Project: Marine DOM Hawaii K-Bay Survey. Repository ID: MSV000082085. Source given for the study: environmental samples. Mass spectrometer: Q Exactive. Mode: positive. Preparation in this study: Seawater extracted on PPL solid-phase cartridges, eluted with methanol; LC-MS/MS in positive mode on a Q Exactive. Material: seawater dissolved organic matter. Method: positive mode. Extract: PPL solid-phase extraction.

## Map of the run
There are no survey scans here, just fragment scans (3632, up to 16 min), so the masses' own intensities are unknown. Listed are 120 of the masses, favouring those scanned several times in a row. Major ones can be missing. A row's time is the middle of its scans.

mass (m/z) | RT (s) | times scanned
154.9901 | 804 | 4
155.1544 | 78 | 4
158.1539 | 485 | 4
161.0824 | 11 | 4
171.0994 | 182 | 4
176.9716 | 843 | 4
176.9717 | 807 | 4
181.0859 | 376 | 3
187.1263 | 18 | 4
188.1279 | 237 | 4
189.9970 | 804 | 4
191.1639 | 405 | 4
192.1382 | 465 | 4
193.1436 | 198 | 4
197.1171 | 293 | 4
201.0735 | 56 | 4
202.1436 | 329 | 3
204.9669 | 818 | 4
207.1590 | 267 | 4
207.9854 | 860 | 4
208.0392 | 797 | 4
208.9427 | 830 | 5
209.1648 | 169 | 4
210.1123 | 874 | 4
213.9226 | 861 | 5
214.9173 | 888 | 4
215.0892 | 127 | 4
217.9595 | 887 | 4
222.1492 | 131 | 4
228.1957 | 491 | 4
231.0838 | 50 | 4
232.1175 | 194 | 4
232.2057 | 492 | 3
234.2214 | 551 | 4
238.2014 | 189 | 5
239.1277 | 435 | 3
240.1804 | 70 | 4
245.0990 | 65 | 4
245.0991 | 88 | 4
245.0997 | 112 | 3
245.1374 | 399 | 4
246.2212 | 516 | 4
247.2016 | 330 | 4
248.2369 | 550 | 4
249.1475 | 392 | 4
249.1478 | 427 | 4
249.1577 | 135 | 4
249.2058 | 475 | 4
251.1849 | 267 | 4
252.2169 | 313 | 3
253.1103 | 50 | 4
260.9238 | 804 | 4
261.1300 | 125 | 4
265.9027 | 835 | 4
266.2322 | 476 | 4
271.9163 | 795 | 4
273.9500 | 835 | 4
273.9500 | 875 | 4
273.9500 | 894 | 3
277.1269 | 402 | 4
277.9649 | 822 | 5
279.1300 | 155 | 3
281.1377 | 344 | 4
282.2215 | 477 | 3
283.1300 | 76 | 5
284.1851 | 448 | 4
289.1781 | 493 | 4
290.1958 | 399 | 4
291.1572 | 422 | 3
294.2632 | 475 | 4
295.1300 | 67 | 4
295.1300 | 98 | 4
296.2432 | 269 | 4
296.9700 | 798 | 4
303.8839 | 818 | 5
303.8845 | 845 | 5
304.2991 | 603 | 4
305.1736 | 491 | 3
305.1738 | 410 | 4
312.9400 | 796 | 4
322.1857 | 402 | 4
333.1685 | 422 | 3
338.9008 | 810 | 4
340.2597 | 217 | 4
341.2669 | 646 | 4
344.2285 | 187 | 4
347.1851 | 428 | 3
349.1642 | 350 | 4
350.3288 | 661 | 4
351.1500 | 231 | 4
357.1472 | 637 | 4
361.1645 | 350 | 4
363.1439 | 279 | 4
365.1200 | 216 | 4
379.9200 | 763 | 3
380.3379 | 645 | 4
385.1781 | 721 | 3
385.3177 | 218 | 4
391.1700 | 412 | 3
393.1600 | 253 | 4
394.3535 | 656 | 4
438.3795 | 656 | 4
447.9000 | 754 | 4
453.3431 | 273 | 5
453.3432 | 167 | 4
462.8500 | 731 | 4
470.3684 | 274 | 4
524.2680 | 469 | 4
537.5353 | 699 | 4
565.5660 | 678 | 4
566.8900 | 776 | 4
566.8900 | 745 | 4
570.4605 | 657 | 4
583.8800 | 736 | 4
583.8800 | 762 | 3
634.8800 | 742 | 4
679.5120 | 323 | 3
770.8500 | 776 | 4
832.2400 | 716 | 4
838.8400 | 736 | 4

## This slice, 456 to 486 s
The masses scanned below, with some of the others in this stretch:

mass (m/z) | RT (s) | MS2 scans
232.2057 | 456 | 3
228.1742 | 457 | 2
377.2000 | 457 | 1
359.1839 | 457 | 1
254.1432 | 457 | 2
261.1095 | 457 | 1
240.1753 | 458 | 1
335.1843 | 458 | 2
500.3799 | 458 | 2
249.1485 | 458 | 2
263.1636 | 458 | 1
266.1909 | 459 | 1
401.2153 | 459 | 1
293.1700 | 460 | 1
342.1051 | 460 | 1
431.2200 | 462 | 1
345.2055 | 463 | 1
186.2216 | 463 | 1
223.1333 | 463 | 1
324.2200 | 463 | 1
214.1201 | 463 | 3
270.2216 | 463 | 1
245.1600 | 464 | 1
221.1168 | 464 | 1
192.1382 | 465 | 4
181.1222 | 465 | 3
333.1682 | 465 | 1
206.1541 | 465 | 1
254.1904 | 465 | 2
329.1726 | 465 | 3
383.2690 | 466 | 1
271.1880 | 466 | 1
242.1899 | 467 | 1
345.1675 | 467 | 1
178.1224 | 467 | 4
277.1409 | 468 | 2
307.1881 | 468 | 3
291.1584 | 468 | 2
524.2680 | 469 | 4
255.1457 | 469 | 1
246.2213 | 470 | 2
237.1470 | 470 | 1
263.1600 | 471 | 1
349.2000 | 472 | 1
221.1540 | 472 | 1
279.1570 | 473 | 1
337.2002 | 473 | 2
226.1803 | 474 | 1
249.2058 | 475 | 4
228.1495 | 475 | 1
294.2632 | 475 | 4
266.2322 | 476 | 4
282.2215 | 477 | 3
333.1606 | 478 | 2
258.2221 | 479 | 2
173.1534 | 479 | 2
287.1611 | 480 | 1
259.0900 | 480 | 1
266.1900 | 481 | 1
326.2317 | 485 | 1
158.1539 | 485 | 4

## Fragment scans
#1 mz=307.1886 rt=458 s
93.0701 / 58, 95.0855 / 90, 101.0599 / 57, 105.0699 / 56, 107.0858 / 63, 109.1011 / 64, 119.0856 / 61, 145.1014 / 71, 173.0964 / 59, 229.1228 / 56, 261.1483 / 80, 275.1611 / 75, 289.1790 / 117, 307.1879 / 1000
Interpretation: Neutral losses: H2O to 289.1790, C2H6O to 261.1483. Formula candidates: C18H27O4+, score 0.86. If C18H27O4+: fragment formulas: 289.1790 C18H25O3+, 261.1483 C16H21O3+, 229.1228 C15H17O2+, 173.0964 C12H13O+, 145.1014 C11H13+, 119.0856 C9H11+, 109.1011 C8H13+, 107.0858 C8H11+, 105.0699 C8H9+, 101.0599 C5H9O2+, 95.0855 C7H11+, 93.0701 C7H9+. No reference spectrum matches. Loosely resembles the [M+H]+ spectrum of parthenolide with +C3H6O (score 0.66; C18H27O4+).

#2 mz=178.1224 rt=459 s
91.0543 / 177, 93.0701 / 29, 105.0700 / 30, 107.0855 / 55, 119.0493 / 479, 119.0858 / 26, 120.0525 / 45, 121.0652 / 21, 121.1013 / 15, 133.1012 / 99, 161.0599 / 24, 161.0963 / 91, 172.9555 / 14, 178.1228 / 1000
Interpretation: Ion formula C11H16NO+; adduct and structure open.
Annotated peaks: 91.0543 = C7H7+ (loss of C4H9NO); 93.0701 = C7H9+ (loss of C4H7NO); 105.0700 = C8H9+ (loss of C3H7NO); 107.0855 = C8H11+ (loss of C3H5NO); 119.0493 = C8H7O+ (loss of C3H9N); 119.0858 = C9H11+ (loss of C2H5NO); 121.0652 = C8H9O+ (loss of C3H7N); 133.1012 = C10H13+ (loss of CH3NO); 161.0963 = C11H13O+ (loss of NH3); 178.1228 = precursor

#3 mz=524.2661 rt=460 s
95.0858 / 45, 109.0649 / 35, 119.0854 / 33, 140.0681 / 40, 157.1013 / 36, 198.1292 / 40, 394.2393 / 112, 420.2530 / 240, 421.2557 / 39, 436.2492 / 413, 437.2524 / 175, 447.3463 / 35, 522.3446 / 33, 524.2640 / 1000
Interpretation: Fragments with one fitting formula: 157.1013 C12H13+, 119.0854 C9H11+, 95.0858 C7H11+. No confident formula. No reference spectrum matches.

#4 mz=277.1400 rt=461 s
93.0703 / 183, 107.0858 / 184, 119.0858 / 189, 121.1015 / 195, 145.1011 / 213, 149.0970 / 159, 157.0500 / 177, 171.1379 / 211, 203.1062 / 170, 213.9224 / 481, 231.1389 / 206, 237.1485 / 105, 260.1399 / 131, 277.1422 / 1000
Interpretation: Ion formula probably C14H22NaO4+. Another ion of the same compound would help confirm this.
Annotated peaks: 93.0703 = C7H9+; 107.0858 = C8H11+; 119.0858 = C9H11+; 121.1015 = C9H13+; 145.1011 = C11H13+; 149.0970 = C10H13O+; 157.0500 = C7H9O4+; 171.1379 = C10H19O2+; 203.1062 = C13H15O2+; 237.1485 = C14H21O3+ (loss of HNaO); 260.1399 = C14H21NaO3+•; 277.1422 = precursor

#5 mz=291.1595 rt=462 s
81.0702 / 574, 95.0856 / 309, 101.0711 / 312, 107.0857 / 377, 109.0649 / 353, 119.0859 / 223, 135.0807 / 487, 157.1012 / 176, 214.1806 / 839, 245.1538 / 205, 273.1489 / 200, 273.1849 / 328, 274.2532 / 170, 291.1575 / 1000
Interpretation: Likely formula C17H22O4 ([M+H]+, ion C17H23O4+).
Annotated peaks: 81.0702 = C6H9+; 95.0856 = C7H11+; 107.0857 = C8H11+; 109.0649 = C7H9O+; 119.0859 = C9H11+; 135.0807 = C9H11O+; 157.1012 = C12H13+; 245.1538 = C16H21O2+ (loss of CH2O2); 273.1489 = C17H21O3+ (loss of H2O); 291.1575 = precursor

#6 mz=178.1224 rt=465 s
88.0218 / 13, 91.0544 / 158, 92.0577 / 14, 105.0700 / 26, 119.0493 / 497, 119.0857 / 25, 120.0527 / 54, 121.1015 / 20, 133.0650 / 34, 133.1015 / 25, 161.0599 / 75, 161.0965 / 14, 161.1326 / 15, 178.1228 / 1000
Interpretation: Ion formula C11H16NO+; adduct and structure open.
Annotated peaks: 91.0544 = C7H7+ (loss of C4H9NO); 105.0700 = C8H9+ (loss of C3H7NO); 119.0493 = C8H7O+ (loss of C3H9N); 119.0857 = C9H11+ (loss of C2H5NO); 133.0650 = C9H9O+ (loss of C2H7N); 133.1015 = C10H13+ (loss of CH3NO); 178.1228 = precursor

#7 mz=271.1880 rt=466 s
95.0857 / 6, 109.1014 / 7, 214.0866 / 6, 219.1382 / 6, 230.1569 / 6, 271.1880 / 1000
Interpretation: Ion formula C13H28NaO4+; adduct and structure open. Another ion of the same compound would help confirm this.

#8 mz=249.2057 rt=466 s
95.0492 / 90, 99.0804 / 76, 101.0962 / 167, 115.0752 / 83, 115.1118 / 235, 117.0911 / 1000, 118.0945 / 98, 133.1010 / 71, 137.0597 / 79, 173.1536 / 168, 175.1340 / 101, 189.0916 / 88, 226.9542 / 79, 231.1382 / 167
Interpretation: Likely formula C13H28O4 ([M+H]+, ion C13H29O4+). Class: Organooxygen compounds.
Annotated peaks: 95.0492 = C6H7O+; 99.0804 = C6H11O+; 101.0962 = C6H13O+; 115.0752 = C6H11O2+; 115.1118 = C7H15O+; 117.0911 = C6H13O2+; 133.1010 = C10H13+; 173.1536 = C10H21O2+ (loss of C3H8O2); 175.1340 = C9H19O3+ (loss of C4H10O)

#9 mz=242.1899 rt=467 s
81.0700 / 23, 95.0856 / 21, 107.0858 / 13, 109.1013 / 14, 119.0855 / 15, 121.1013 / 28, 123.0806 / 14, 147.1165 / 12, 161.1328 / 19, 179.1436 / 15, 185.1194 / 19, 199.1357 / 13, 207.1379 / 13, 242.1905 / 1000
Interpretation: Likely formula C17H23N ([M+H]+, ion C17H24N+).
Annotated peaks: 81.0700 = C6H9+; 95.0856 = C7H11+; 107.0858 = C8H11+; 109.1013 = C8H13+; 119.0855 = C9H11+; 121.1013 = C9H13+; 147.1165 = C11H15+ (loss of C6H9N); 161.1328 = C12H17+ (loss of C5H7N); 185.1194 = C13H15N+•; 199.1357 = C14H17N+•; 242.1905 = precursor

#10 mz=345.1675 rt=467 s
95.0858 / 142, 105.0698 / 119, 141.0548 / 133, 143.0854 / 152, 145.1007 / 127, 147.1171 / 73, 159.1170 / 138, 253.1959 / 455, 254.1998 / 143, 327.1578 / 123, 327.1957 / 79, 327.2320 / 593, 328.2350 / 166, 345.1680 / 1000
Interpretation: Ion formula probably C20H25O5+. A better scan would help confirm this.
Annotated peaks: 95.0858 = C7H11+; 105.0698 = C8H9+; 141.0548 = C7H9O3+; 143.0854 = C11H11+; 145.1007 = C11H13+; 147.1171 = C11H15+; 159.1170 = C12H15+; 327.1578 = C20H23O4+ (loss of H2O); 345.1680 = precursor

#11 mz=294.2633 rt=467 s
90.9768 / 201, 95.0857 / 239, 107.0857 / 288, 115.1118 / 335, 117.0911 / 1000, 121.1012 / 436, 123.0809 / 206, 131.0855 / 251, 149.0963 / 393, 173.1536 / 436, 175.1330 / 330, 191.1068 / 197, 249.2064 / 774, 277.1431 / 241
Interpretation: Likely formula C15H32O4 ([M+NH4]+, ion C15H36NO4+). Class: Organooxygen compounds.
Annotated peaks: 95.0857 = C7H11+; 107.0857 = C8H11+; 115.1118 = C7H15O+; 117.0911 = C6H13O2+; 121.1012 = C9H13+; 123.0809 = C8H11O+; 249.2064 = C13H29O4+ (loss of C2H7N)

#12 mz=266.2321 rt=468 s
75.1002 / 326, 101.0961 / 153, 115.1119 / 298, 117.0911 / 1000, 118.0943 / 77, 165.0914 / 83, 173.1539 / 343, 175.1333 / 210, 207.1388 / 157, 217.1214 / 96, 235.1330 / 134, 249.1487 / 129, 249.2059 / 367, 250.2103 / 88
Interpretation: Comes out with scan 8, and together they fit one molecule, C13H28O4, as [M+H]+ there and [M+NH4]+ here. [M+NH4]+ of C13H28O4; a weak lead is Tri(propylene glycol) butyl ether, CCCCOCC(C)OCC(C)OCC(C)O or something close to it. Class: Organooxygen compounds.
Annotated peaks: 101.0961 = C6H13O+; 115.1119 = C7H15O+; 117.0911 = C6H13O2+; 173.1539 = C10H21O2+; 249.2059 = C13H29O4+ (loss of NH3)

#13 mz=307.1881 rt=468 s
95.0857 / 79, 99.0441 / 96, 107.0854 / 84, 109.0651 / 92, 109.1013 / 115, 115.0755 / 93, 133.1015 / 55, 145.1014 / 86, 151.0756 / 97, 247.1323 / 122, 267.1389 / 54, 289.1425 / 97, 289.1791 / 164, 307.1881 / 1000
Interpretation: Ion formula probably C18H27O4+. A better scan would help confirm this.
Annotated peaks: 95.0857 = C7H11+; 99.0441 = C5H7O2+; 107.0854 = C8H11+; 109.0651 = C7H9O+; 109.1013 = C8H13+; 115.0755 = C6H11O2+; 133.1015 = C10H13+; 145.1014 = C11H13+; 151.0756 = C9H11O2+; 247.1323 = C15H19O3+ (loss of C3H8O); 289.1791 = C18H25O3+ (loss of H2O); 307.1881 = precursor

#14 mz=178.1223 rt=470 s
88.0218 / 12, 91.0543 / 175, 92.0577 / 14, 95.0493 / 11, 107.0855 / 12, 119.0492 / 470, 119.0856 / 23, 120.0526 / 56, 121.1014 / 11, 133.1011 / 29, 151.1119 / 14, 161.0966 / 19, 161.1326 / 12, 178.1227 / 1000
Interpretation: Ion formula C11H16NO+; adduct and structure open.
Annotated peaks: 91.0543 = C7H7+ (loss of C4H9NO); 119.0492 = C8H7O+ (loss of C3H9N); 119.0856 = C9H11+ (loss of C2H5NO); 133.1011 = C10H13+ (loss of CH3NO); 161.0966 = C11H13O+ (loss of NH3); 178.1227 = precursor

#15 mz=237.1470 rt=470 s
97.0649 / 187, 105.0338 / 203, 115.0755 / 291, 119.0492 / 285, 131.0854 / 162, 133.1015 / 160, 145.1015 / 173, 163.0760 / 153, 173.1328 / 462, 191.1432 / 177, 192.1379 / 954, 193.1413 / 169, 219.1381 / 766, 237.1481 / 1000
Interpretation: Likely formula C14H20O3 ([M+H]+, ion C14H21O3+). A better scan would help confirm this.
Annotated peaks: 97.0649 = C6H9O+; 105.0338 = C7H5O+; 115.0755 = C6H11O2+; 119.0492 = C8H7O+; 131.0854 = C10H11+; 133.1015 = C10H13+; 145.1015 = C11H13+ (loss of C3H8O3); 163.0760 = C10H11O2+ (loss of C4H10O); 173.1328 = C13H17+ (loss of CH2O2 + H2O); 191.1432 = C13H19O+ (loss of CH2O2); 219.1381 = C14H19O2+ (loss of H2O); 237.1481 = precursor

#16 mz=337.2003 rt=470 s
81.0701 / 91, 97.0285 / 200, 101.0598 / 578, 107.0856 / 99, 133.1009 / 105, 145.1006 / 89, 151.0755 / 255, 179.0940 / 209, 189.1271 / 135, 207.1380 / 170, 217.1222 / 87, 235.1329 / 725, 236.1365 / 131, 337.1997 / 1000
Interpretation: Ion formula C19H29O5+; adduct and structure open.
Annotated peaks: 81.0701 = C6H9+; 97.0285 = C5H5O2+; 101.0598 = C5H9O2+; 107.0856 = C8H11+; 133.1009 = C10H13+; 145.1006 = C11H13+; 151.0755 = C9H11O2+; 189.1271 = C13H17O+; 207.1380 = C13H19O2+; 217.1222 = C14H17O2+; 235.1329 = C14H19O3+; 337.1997 = precursor

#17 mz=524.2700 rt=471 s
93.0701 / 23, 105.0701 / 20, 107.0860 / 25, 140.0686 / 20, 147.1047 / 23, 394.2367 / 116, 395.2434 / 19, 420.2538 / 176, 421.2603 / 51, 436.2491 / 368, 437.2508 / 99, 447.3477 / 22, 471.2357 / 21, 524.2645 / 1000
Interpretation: Fragments with one fitting formula: 107.0860 C8H11+, 105.0701 C8H9+, 93.0701 C7H9+. No confident formula. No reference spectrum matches.

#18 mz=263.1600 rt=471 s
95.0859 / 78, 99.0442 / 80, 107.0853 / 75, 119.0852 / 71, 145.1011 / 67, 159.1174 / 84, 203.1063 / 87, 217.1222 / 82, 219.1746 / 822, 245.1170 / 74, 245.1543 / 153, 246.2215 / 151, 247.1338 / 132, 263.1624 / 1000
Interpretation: Fragments with one fitting formula: 159.1174 C12H15+, 107.0853 C8H11+, 95.0859 C7H11+. No confident formula. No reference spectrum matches.

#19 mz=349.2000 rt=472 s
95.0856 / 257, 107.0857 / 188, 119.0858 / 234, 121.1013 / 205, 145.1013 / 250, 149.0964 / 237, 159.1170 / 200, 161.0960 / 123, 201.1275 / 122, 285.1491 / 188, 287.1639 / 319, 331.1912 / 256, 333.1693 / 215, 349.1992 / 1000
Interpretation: Ion formula C20H29O5+; adduct and structure open.
Annotated peaks: 95.0856 = C7H11+; 107.0857 = C8H11+; 119.0858 = C9H11+; 121.1013 = C9H13+; 145.1013 = C11H13+; 149.0964 = C10H13O+; 159.1170 = C12H15+; 161.0960 = C11H13O+; 201.1275 = C14H17O+; 285.1491 = C18H21O3+; 287.1639 = C18H23O3+ (loss of C2H6O2); 331.1912 = C20H27O4+ (loss of H2O); 333.1693 = C19H25O5+ (loss of CH4); 349.1992 = precursor

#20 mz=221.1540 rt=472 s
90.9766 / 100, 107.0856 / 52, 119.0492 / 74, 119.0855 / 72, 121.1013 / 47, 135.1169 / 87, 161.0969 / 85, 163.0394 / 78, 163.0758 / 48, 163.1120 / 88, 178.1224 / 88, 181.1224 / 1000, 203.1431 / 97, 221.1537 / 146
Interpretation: Ion formula C14H21O2+; adduct and structure open.
Annotated peaks: 107.0856 = C8H11+; 119.0492 = C8H7O+; 119.0855 = C9H11+; 121.1013 = C9H13+; 135.1169 = C10H15+ (loss of C4H6O2); 161.0969 = C11H13O+ (loss of C3H8O); 163.0758 = C10H11O2+ (loss of C4H10); 163.1120 = C11H15O+ (loss of C3H6O); 181.1224 = C11H17O2+ (loss of C3H4); 203.1431 = C14H19O+ (loss of H2O); 221.1537 = precursor

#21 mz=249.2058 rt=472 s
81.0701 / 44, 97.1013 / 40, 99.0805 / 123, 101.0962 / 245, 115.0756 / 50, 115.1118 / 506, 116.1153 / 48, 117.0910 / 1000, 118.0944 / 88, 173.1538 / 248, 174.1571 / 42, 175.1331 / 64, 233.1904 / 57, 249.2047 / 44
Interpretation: Comes out with scan 12, and together they fit one molecule, C13H28O4, as [M+NH4]+ there and [M+H]+ here. So this ion is probably C13H29O4+.
Annotated peaks: 81.0701 = C6H9+; 99.0805 = C6H11O+; 101.0962 = C6H13O+; 115.0756 = C6H11O2+; 115.1118 = C7H15O+; 117.0910 = C6H13O2+; 173.1538 = C10H21O2+ (loss of C3H8O2); 175.1331 = C9H19O3+ (loss of C4H10O); 249.2047 = precursor

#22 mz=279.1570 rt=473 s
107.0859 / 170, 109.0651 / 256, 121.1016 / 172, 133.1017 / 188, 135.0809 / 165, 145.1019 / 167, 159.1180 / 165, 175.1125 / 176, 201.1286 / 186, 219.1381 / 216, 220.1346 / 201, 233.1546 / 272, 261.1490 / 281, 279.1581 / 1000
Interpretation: Ion formula probably C14H24NaO4+.
Annotated peaks: 107.0859 = C8H11+; 109.0651 = C7H9O+; 121.1016 = C9H13+; 133.1017 = C10H13+; 135.0809 = C9H11O+; 145.1019 = C11H13+; 159.1180 = C12H15+; 175.1125 = C12H15O+; 201.1286 = C14H17O+; 219.1381 = C14H19O2+; 279.1581 = precursor

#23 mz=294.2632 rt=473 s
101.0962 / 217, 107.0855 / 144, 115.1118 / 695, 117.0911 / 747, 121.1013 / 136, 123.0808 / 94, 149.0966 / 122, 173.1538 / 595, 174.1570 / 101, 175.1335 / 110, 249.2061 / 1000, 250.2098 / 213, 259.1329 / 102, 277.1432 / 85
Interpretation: Likely formula C15H32O4 ([M+NH4]+, ion C15H36NO4+).
Annotated peaks: 101.0962 = C6H13O+; 107.0855 = C8H11+; 115.1118 = C7H15O+; 117.0911 = C6H13O2+; 121.1013 = C9H13+; 123.0808 = C8H11O+; 249.2061 = C13H29O4+ (loss of C2H7N)
Candidates for C15H32O4 [M+NH4]+, with the chance of each: 1-[2-[2-(2-ethoxypropoxy)propoxy]propoxy]butane, CCCCOCC(C)OCC(C)OCC(C)OCC, p=0.10; none of these, p=0.90

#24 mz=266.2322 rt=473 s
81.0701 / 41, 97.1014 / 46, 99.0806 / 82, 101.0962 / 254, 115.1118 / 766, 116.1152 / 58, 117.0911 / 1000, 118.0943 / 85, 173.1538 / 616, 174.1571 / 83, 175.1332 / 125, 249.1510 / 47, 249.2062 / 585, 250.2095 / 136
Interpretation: Comes out with scan 8, and together they fit one molecule, C13H28O4, as [M+H]+ there and [M+NH4]+ here. Tentatively Tri(propylene glycol) butyl ether, CCCCOCC(C)OCC(C)OCC(C)O (C13H28O4, [M+NH4]+). Class: Organooxygen compounds.
Annotated peaks: 81.0701 = C6H9+; 97.1014 = C7H13+; 99.0806 = C6H11O+; 101.0962 = C6H13O+; 115.1118 = C7H15O+; 117.0911 = C6H13O2+; 173.1538 = C10H21O2+; 249.2062 = C13H29O4+ (loss of NH3)
Candidates for C13H28O4 [M+NH4]+, with the chance of each: Tri(propylene glycol) butyl ether, CCCCOCC(C)OCC(C)OCC(C)O, p=0.67; 3-[3-(3-butoxypropoxy)propoxy]propan-1-ol, CCCCOCCCOCCCOCCCO, p=0.08; none of these, p=0.25

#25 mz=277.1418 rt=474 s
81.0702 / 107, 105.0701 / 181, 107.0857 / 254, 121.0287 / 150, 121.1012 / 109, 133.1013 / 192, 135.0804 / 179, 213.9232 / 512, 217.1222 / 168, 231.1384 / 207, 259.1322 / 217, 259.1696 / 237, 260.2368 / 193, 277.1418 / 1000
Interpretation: Ion formula probably C14H22NaO4+. Another ion of the same compound would help confirm this.
Annotated peaks: 81.0702 = C6H9+; 105.0701 = C8H9+; 107.0857 = C8H11+; 121.0287 = C7H5O2+; 121.1012 = C9H13+; 133.1013 = C10H13+; 135.0804 = C9H11O+; 217.1222 = C14H17O2+; 259.1322 = C14H20NaO3+ (loss of H2O); 277.1418 = precursor

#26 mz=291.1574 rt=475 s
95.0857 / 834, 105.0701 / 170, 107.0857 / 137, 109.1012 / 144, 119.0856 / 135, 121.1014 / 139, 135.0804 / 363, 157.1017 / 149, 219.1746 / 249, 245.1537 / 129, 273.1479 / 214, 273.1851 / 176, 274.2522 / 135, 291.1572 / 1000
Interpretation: Ion formula C17H23O4+; adduct and structure open.
Annotated peaks: 95.0857 = C7H11+; 105.0701 = C8H9+; 107.0857 = C8H11+; 109.1012 = C8H13+; 119.0856 = C9H11+; 121.1014 = C9H13+; 135.0804 = C9H11O+; 157.1017 = C12H13+; 219.1746 = C15H23O+ (loss of C2O3); 245.1537 = C16H21O2+ (loss of CH2O2); 273.1479 = C17H21O3+ (loss of H2O); 291.1572 = precursor

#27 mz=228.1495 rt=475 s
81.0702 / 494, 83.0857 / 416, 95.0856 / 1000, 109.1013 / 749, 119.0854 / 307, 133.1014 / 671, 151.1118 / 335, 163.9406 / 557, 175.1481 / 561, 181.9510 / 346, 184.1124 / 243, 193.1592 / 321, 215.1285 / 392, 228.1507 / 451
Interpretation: Ion formula probably C14H18N3+.
Annotated peaks: 81.0702 = C6H9+; 83.0857 = C6H11+; 95.0856 = C7H11+; 109.1013 = C8H13+; 119.0854 = C9H11+; 133.1014 = C10H13+ (loss of C4H5N3); 184.1124 = C13H14N+ (loss of CH4N2); 228.1507 = precursor

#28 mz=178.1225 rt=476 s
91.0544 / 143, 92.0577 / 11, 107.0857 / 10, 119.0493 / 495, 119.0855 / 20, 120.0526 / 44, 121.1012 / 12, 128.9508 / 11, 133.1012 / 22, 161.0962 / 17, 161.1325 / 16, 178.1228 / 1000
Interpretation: Ion formula C11H16NO+; adduct and structure open.
Annotated peaks: 91.0544 = C7H7+ (loss of C4H9NO); 119.0493 = C8H7O+ (loss of C3H9N); 119.0855 = C9H11+ (loss of C2H5NO); 133.1012 = C10H13+ (loss of CH3NO); 178.1228 = precursor

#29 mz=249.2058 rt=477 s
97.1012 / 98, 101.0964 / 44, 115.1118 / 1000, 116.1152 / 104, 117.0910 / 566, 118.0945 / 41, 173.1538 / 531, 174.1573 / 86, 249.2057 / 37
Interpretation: Appears at about the same time as scan 12, and the two masses fit one molecule, C13H28O4, as [M+NH4]+ there and [M+H]+ here. So this ion is probably C13H29O4+.
Annotated peaks: 97.1012 = C7H13+; 101.0964 = C6H13O+; 115.1118 = C7H15O+; 117.0910 = C6H13O2+; 173.1538 = C10H21O2+ (loss of C3H8O2); 249.2057 = precursor

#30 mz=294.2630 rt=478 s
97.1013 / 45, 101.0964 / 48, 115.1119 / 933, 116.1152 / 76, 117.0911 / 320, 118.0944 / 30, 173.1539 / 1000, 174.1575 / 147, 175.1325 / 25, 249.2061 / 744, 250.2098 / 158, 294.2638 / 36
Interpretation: Likely formula C15H32O4 ([M+NH4]+, ion C15H36NO4+).
Annotated peaks: 97.1013 = C7H13+; 101.0964 = C6H13O+; 115.1119 = C7H15O+; 117.0911 = C6H13O2+; 249.2061 = C13H29O4+ (loss of C2H7N); 294.2638 = precursor
Candidates for C15H32O4 [M+NH4]+, with the chance of each: 1-[2-[2-(2-ethoxypropoxy)propoxy]propoxy]butane, CCCCOCC(C)OCC(C)OCC(C)OCC, p=0.11; none of these, p=0.89

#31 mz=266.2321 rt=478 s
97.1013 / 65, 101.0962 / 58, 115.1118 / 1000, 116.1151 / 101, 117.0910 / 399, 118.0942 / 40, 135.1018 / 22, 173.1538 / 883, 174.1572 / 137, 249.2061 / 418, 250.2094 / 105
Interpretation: Comes out with scan 8, and together they fit one molecule, C13H28O4, as [M+H]+ there and [M+NH4]+ here. Tentatively Tri(propylene glycol) butyl ether, CCCCOCC(C)OCC(C)OCC(C)O (C13H28O4, [M+NH4]+). Class: Organooxygen compounds.
Annotated peaks: 97.1013 = C7H13+; 101.0962 = C6H13O+; 115.1118 = C7H15O+; 117.0910 = C6H13O2+; 173.1538 = C10H21O2+; 249.2061 = C13H29O4+ (loss of NH3)
Candidates for C13H28O4 [M+NH4]+, with the chance of each: Tri(propylene glycol) butyl ether, CCCCOCC(C)OCC(C)OCC(C)O, p=0.70; 3-[3-(3-butoxypropoxy)propoxy]propan-1-ol, CCCCOCCCOCCCOCCCO, p=0.08; none of these, p=0.22

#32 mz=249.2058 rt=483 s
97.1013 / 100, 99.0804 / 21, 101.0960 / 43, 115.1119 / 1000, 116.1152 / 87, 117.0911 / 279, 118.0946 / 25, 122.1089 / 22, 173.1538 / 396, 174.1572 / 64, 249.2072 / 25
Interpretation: This mass peaks at the same time as that of scan 12, and the two masses fit one molecule, C13H28O4, as [M+NH4]+ there and [M+H]+ here. The ion is then C13H29O4+.
Annotated peaks: 97.1013 = C7H13+; 101.0960 = C6H13O+; 115.1119 = C7H15O+; 117.0911 = C6H13O2+; 173.1538 = C10H21O2+ (loss of C3H8O2); 249.2072 = precursor

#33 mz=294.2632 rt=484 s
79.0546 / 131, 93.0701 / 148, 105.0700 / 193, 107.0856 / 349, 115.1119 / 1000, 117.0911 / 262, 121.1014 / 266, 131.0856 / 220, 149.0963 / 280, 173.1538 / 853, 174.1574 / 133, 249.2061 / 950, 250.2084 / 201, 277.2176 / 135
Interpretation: Likely formula C15H32O4 ([M+NH4]+, ion C15H36NO4+). A better scan would help confirm this.
Annotated peaks: 79.0546 = C6H7+; 93.0701 = C7H9+; 105.0700 = C8H9+; 107.0856 = C8H11+; 115.1119 = C7H15O+; 117.0911 = C6H13O2+; 121.1014 = C9H13+; 249.2061 = C13H29O4+ (loss of C2H7N)

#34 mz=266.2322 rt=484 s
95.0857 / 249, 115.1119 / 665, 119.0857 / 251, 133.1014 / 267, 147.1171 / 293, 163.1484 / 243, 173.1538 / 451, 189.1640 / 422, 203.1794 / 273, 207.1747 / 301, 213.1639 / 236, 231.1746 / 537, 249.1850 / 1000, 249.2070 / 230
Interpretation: This mass peaks at the same time as that of scan 8, and together they fit one molecule, C13H28O4, as [M+H]+ there and [M+NH4]+ here. So this ion is probably C13H32NO4+.

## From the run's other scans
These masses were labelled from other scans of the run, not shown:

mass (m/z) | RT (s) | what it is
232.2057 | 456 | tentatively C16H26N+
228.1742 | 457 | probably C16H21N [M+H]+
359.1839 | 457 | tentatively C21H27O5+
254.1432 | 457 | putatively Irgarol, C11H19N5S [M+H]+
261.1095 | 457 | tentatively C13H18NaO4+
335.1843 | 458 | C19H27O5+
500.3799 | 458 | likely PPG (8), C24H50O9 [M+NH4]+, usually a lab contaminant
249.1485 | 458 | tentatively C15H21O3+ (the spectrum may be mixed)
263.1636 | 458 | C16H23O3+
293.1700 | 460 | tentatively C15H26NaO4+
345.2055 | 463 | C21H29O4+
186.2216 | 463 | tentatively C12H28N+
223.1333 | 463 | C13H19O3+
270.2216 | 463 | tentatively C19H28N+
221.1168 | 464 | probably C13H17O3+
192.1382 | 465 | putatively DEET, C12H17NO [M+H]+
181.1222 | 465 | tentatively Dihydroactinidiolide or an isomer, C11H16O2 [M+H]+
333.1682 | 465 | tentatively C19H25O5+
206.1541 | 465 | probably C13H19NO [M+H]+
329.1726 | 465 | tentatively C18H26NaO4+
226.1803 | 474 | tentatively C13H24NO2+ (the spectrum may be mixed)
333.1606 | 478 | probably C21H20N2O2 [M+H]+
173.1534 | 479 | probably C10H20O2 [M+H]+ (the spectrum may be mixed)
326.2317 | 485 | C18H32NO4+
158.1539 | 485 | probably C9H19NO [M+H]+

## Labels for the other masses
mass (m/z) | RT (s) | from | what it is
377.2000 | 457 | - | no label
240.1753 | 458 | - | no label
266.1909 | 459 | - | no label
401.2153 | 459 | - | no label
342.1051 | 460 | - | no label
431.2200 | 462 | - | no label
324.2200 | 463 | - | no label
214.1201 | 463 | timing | probably [M+Na]+ of the molecule that gives 192.1382 (putatively DEET)
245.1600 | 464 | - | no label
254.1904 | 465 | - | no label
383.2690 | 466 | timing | probably [2M+H]+ of the molecule that gives 192.1382 (putatively DEET)
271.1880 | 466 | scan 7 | probably C13H28NaO4+
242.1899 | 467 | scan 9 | probably C17H23N [M+H]+
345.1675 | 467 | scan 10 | tentatively C20H25O5+
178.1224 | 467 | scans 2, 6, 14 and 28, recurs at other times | C11H16NO+ (perhaps background, or a peak's tail)
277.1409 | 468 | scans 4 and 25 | tentatively C14H22NaO4+
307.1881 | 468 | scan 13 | tentatively C18H27O4+
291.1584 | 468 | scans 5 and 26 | probably C17H22O4 [M+H]+
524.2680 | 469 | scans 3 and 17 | no label
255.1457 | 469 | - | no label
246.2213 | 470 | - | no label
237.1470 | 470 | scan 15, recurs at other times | probably C14H20O3 [M+H]+ (perhaps background, or a peak's tail)
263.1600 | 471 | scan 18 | no label
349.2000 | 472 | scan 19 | C20H29O5+
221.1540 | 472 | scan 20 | C14H21O2+
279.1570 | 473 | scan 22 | tentatively C14H24NaO4+
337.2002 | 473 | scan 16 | C19H29O5+
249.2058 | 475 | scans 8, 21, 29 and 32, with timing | probably [M+H]+ of the molecule that gives 266.2322 (tentatively Tri(propylene glycol) butyl ether or an isomer), usually a lab contaminant
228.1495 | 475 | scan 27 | tentatively C14H18N3+
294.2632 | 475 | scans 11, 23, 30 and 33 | probably C15H32O4 [M+NH4]+
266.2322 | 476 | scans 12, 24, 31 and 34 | tentatively Tri(propylene glycol) butyl ether or an isomer, C13H28O4 [M+NH4]+, usually a lab contaminant
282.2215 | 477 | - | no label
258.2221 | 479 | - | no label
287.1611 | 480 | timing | probably [M+K]+ of the molecule that gives 266.2322 (tentatively Tri(propylene glycol) butyl ether or an isomer), usually a lab contaminant
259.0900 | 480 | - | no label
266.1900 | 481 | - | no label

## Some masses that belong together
- At 465 s, 3 masses probably come from one molecule, putatively DEET (C12H17NO): 192.1382 [M+H]+, 214.1201 [M+Na]+ and 383.2690 [2M+H]+.
- At 476 s, 3 masses probably come from one molecule, tentatively Tri(propylene glycol) butyl ether or an isomer (C13H28O4), usually a lab contaminant: 266.2322 [M+NH4]+, 249.2058 [M+H]+ and 287.1611 [M+K]+.